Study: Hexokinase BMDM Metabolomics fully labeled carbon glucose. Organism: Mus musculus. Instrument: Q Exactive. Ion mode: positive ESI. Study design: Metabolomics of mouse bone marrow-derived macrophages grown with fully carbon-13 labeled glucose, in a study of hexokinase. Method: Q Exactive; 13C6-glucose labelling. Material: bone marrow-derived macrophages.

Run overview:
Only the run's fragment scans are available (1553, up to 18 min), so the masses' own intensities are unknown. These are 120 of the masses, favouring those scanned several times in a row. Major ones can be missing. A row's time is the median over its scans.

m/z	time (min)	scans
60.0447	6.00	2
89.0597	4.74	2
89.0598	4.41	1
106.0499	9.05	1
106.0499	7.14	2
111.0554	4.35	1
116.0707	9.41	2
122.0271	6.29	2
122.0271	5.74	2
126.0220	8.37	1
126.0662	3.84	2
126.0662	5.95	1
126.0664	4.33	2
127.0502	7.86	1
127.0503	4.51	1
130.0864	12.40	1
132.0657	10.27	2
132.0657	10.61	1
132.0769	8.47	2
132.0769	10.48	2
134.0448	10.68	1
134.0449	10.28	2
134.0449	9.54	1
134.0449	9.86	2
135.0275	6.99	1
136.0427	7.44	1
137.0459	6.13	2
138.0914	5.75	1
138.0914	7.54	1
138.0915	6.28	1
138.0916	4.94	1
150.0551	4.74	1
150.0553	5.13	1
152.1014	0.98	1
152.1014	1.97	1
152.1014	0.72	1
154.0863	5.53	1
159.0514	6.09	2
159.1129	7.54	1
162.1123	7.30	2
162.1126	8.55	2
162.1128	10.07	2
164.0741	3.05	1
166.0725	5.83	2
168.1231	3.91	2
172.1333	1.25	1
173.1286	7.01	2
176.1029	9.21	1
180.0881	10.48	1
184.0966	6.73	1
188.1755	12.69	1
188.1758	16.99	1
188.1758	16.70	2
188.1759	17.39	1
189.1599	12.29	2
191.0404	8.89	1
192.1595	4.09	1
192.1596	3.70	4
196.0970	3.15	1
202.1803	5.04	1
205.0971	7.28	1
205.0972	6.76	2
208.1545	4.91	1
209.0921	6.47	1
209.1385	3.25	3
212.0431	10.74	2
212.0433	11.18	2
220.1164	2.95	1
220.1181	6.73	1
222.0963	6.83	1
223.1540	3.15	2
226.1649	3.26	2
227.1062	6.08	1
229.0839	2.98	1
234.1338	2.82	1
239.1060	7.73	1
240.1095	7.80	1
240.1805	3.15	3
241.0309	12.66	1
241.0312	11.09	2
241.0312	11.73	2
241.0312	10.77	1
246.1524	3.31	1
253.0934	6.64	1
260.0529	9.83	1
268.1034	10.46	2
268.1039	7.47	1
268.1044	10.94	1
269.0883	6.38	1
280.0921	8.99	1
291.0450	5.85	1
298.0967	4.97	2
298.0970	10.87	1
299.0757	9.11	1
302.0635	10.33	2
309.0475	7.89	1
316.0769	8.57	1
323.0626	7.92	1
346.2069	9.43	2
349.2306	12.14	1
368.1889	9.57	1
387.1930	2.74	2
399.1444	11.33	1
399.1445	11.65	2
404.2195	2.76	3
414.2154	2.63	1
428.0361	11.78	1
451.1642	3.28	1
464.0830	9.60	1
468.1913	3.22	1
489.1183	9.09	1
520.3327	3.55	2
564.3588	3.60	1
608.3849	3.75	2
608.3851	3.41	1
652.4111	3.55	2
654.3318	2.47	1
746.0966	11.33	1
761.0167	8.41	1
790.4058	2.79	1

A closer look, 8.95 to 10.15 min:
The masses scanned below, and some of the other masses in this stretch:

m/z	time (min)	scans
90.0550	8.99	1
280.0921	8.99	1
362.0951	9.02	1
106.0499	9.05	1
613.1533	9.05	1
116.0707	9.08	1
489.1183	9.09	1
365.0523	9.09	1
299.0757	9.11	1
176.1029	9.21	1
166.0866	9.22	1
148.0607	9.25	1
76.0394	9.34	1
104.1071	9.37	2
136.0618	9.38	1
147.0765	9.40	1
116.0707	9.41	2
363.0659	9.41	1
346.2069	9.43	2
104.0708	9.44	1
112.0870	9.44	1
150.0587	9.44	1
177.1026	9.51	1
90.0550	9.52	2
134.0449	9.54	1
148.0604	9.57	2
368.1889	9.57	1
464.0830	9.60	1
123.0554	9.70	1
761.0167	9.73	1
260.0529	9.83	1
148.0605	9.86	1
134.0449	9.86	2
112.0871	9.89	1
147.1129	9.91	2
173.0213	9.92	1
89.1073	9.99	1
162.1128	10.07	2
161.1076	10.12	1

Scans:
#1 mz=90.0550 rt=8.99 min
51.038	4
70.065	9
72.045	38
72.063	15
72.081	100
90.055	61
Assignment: Ion C3H8NO2+, likely [M+H]+ of C3H7NO2; structure open.

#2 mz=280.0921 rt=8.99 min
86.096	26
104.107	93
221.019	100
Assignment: [M+Na]+ of Glycero-3-phosphocholine (C8H20NO6P); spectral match. C(OP(=O)([O-])OCC[N+](C)(C)C)C(O)CO. Class: Glycerophospholipids.
Annotated peaks: m/z 86.096 C5H12N+; m/z 104.107 C5H14NO+ choline; m/z 221.019 C5H11NaO6P+ from *CCOP(=O)([O-])OCC(O)CO

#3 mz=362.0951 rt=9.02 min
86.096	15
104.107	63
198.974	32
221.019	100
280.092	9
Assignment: Fragments with one fitting formula: 104.107 C5H14NO+, 86.096 C5H12N+.

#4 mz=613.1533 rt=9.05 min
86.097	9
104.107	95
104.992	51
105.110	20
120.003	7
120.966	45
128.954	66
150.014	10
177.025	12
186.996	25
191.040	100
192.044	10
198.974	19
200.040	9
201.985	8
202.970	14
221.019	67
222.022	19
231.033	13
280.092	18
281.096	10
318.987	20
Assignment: Fragments with one fitting formula: 104.107 C5H14NO+, 86.097 C5H12N+.

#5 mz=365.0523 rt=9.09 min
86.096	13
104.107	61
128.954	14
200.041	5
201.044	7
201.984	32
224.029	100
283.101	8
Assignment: Fragments with one fitting formula: 104.107 C5H14NO+, 86.096 C5H12N+.

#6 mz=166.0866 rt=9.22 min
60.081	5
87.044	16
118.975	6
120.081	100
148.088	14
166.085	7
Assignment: Ion C9H12NO2+, likely [M+H]+ of C9H11NO2; structure open.
Ranked candidates for C9H11NO2 [M+H]+: Atrolactamide, CC(O)(C(N)=O)c1ccccc1 (11%); none of these (89%)
Annotated peaks: m/z 87.044 C4H7O2+ loss of C5H5N; m/z 120.081 C8H10N+ loss of CH2O2; m/z 166.085 C9H12NO2+ (precursor)

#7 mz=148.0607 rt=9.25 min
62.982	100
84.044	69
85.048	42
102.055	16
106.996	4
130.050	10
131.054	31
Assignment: Likely glutamic acid, NC(CCC(=O)O)C(=O)O (C5H9NO4, [M+H]+). Some main peaks are unassigned, so the spectrum may be mixed.

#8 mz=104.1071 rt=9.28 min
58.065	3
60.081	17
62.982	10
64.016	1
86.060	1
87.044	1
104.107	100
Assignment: C5H14NO, seen as [M]+; assigned to Choline, C[N+](C)(C)CCO. Likely class: Organonitrogen compounds.
Ranked candidates for C5H14NO [M]+: Choline, C[N+](C)(C)CCO (92%); none of these (8%)
Annotated peaks: m/z 58.065 C3H8N+ dimethyliminium; m/z 60.081 C3H10N+ protonated trimethylamine; m/z 104.107 C5H14NO+ (precursor)

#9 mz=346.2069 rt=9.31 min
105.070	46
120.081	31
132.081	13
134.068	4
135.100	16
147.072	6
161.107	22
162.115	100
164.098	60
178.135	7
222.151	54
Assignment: Fragments with one fitting formula: 161.107 C10H13N2+, 132.081 C9H10N+, 120.081 C8H10N+, 105.070 C8H9+.

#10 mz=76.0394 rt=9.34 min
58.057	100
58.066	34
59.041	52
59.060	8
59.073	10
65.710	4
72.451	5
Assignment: Composition C2H6NO2+; not identified further. Some main peaks are unassigned, so the spectrum may be mixed.

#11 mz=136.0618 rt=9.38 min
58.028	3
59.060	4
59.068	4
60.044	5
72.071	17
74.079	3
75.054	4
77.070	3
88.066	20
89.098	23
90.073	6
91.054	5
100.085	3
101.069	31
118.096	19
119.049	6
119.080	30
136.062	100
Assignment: Best ion formula, uncertain: C5H6N5+. Some main peaks are unassigned, so the spectrum may be mixed.

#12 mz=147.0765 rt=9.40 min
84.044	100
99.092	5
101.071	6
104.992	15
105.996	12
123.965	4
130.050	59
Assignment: [M+H]+ of C5H10N2O3; a weak lead is Glutamine, NC(=O)CCC(N)C(=O)O or something close to it. Likely class: Carboxylic acids and derivatives.
Ranked candidates for C5H10N2O3 [M+H]+: Glutamine, NC(=O)CCC(N)C(=O)O (48%); none of these (52%)
Annotated peaks: m/z 84.044 C4H6NO+ loss of CH5NO2; m/z 101.071 C4H9N2O+ loss of CH2O2; m/z 130.050 C5H8NO3+ loss of NH3

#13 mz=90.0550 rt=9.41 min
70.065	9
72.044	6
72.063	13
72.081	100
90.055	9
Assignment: Composition C3H8NO2+; not identified further. Some main peaks are unassigned, so the spectrum may be mixed.

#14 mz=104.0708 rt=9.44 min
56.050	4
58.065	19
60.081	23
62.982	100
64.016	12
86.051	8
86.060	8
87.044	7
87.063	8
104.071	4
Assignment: Ion C4H10NO2+, likely [M+H]+ of C4H9NO2; structure open.

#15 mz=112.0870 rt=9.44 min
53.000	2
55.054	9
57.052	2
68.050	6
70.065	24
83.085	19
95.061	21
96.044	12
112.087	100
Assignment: Ion C5H10N3+, likely [M+H]+ of C5H9N3; structure open.
Ranked candidates for C5H9N3 [M+H]+: 2,5-dihydropyrrole-1-carboximidamide, N=C(N)N1CC=CC1 (23%); 5-imino-3,4-dihydro-2H-pyridin-6-amine, N=C1CCCN=C1N (13%); 6-methyl-4,5-dihydropyrimidin-2-amine, CC1=NC(N)=NCC1 (7%); none of these (57%)
Annotated peaks: m/z 55.054 C4H7+ loss of CH3N3; m/z 68.050 C4H6N+ loss of CH4N2; m/z 70.065 C4H8N+ loss of CH2N2; m/z 95.061 C5H7N2+ loss of NH3; m/z 112.087 C5H10N3+ (precursor)

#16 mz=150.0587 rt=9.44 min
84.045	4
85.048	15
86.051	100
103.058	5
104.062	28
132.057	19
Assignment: Best ion formula, uncertain: C5H12NO2S+. Some main peaks are unassigned, so the spectrum may be mixed.

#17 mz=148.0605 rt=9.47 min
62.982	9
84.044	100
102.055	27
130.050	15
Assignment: glutamic acid, C5H9NO4, [M+H]+, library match (level 2). SMILES NC(CCC(=O)O)C(=O)O. Class: Carboxylic acids and derivatives.
Annotated peaks: m/z 84.044 C4H6NO+ loss of CH2O2 + H2O; m/z 102.055 C4H8NO2+ loss of CH2O2; m/z 130.050 C5H8NO3+ loss of H2O

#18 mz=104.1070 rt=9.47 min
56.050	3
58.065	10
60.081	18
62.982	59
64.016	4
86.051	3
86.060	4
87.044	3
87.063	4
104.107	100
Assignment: Composition C5H14NO+; not identified further.

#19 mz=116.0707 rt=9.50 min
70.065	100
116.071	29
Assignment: Ion C5H10NO2+, likely [M+H]+ of C5H9NO2; structure open. Likely class: Carboxylic acids and derivatives.
Ranked candidates for C5H9NO2 [M+H]+: Proline, O=C(O)C1CCCN1 (40%); Allylglycine, C=CCC(N)C(=O)O (3%); none of these (57%)
Annotated peaks: m/z 70.065 C4H8N+ loss of CH2O2; m/z 116.071 C5H10NO2+ (precursor)

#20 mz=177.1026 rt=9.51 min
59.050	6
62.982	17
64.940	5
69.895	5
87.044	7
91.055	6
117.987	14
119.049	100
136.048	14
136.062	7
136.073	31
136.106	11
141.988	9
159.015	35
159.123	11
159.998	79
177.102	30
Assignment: Best ion formula, uncertain: C10H13N2O+. The call may need more than this one scan. Some main peaks are unassigned, so the spectrum may be mixed.

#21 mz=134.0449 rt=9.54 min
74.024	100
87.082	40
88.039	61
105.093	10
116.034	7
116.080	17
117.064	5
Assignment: Likely Aspartic acid, NC(CC(=O)O)C(=O)O (C4H7NO4, [M+H]+). Likely class: Carboxylic acids and derivatives.
Ranked candidates for C4H7NO4 [M+H]+: Aspartic acid, NC(CC(=O)O)C(=O)O (88%); none of these (12%)
Annotated peaks: m/z 74.024 C2H4NO2+ loss of C2H4O2; m/z 88.039 C3H6NO2+ loss of CH2O2; m/z 116.034 C4H6NO3+ loss of H2O

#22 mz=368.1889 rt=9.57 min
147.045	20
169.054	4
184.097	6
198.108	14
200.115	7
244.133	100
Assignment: Ranked ion formulas (unconfirmed): C19H30NO4S+, score 0.24.

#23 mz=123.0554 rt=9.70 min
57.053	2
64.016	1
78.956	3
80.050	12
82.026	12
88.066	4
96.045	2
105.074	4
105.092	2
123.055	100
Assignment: Composition C6H7N2O+; not identified further.

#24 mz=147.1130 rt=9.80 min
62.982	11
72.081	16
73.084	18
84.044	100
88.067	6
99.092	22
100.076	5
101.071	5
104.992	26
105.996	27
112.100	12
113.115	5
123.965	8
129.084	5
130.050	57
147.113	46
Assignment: Composition C6H15N2O2+; not identified further.
Annotated peaks: m/z 72.081 C4H10N+ loss of C2H5NO2; m/z 84.044 C4H6NO+; m/z 99.092 C5H11N2+ loss of CH4O2; m/z 100.076 C5H10NO+ loss of CH5NO; m/z 101.071 C4H9N2O+ loss of C2H6O; m/z 147.113 C6H15N2O2+ (precursor)

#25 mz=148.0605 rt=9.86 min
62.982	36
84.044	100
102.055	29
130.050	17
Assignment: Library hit: glutamic acid; C5H9NO4; [M+H]+; NC(CCC(=O)O)C(=O)O. Class: Carboxylic acids and derivatives.
Annotated peaks: m/z 84.044 C4H6NO+ loss of CH2O2 + H2O; m/z 102.055 C4H8NO2+ loss of CH2O2; m/z 130.050 C5H8NO3+ loss of H2O

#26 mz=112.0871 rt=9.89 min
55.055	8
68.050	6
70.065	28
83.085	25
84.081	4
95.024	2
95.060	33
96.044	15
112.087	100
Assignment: Ion C5H10N3+, likely [M+H]+ of C5H9N3; structure open.
Ranked candidates for C5H9N3 [M+H]+: 2,5-dihydropyrrole-1-carboximidamide, N=C(N)N1CC=CC1 (23%); 5-imino-3,4-dihydro-2H-pyridin-6-amine, N=C1CCCN=C1N (13%); 6-methyl-4,5-dihydropyrimidin-2-amine, CC1=NC(N)=NCC1 (7%); none of these (57%)
Annotated peaks: m/z 55.055 C4H7+ loss of CH3N3; m/z 68.050 C4H6N+ loss of CH4N2; m/z 70.065 C4H8N+ loss of CH2N2; m/z 95.060 C5H7N2+ loss of NH3; m/z 112.087 C5H10N3+ (precursor)

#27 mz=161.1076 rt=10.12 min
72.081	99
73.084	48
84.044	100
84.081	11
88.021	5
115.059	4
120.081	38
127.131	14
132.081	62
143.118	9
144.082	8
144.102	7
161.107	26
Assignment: Composition C10H13N2+; not identified further.
Annotated peaks: m/z 72.081 C4H10N+ loss of C6H3N; m/z 84.081 C5H10N+ loss of C5H3N; m/z 120.081 C8H10N+ loss of C2H3N; m/z 132.081 C9H10N+ loss of CH3N; m/z 161.107 C10H13N2+ (precursor)

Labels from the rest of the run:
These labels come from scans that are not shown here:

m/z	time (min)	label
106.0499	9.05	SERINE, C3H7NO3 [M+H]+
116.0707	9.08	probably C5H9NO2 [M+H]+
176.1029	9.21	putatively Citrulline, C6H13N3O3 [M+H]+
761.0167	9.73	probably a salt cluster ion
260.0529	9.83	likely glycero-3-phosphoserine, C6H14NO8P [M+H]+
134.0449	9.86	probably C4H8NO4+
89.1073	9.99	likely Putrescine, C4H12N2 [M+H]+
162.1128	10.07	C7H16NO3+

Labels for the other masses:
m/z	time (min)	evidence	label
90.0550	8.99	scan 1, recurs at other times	probably C3H7NO2 [M+H]+ (perhaps background, or a peak's tail)
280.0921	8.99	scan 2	putatively Glycero-3-phosphocholine, C8H20NO6P [M+Na]+
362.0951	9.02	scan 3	unknown
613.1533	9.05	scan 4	unknown
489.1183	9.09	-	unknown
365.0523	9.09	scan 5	unknown
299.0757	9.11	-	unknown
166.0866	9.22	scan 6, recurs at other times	probably C9H11NO2 [M+H]+ (perhaps background, or a peak's tail)
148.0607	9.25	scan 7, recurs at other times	likely glutamic acid, C5H9NO4 [M+H]+ (the spectrum may be mixed) (perhaps background, or a peak's tail)
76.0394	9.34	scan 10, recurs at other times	probably C2H6NO2+ (the spectrum may be mixed) (perhaps background, or a peak's tail)
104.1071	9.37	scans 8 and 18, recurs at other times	Choline, C5H14NO [M]+ (perhaps background, or a peak's tail)
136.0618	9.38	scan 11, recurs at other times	tentatively C5H6N5+ (the spectrum may be mixed) (perhaps background, or a peak's tail)
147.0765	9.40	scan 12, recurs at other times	tentatively Glutamine or an isomer, C5H10N2O3 [M+H]+ (perhaps background, or a peak's tail)
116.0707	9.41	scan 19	probably C5H9NO2 [M+H]+
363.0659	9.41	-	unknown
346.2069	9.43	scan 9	unknown
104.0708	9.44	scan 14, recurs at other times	probably C4H9NO2 [M+H]+ (perhaps background, or a peak's tail)
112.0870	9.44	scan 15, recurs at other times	probably C5H9N3 [M+H]+ (perhaps background, or a peak's tail)
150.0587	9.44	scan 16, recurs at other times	tentatively C5H12NO2S+ (the spectrum may be mixed) (perhaps background, or a peak's tail)
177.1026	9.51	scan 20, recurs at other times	tentatively C10H13N2O+ (the spectrum may be mixed) (perhaps background, or a peak's tail)
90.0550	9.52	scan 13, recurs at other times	probably C3H8NO2+ (the spectrum may be mixed) (perhaps background, or a peak's tail)
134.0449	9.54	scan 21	likely Aspartic acid, C4H7NO4 [M+H]+
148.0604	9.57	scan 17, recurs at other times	putatively glutamic acid, C5H9NO4 [M+H]+ (perhaps background, or a peak's tail)
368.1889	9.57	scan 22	unknown
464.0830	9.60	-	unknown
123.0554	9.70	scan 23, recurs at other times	probably C6H7N2O+ (perhaps background, or a peak's tail)
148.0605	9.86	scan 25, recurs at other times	putatively glutamic acid, C5H9NO4 [M+H]+ (perhaps background, or a peak's tail)
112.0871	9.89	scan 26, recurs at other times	probably C5H9N3 [M+H]+ (perhaps background, or a peak's tail)
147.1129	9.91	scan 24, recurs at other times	C6H15N2O2+ (perhaps background, or a peak's tail)
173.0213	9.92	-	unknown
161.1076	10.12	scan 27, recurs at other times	C10H13N2+ (perhaps background, or a peak's tail)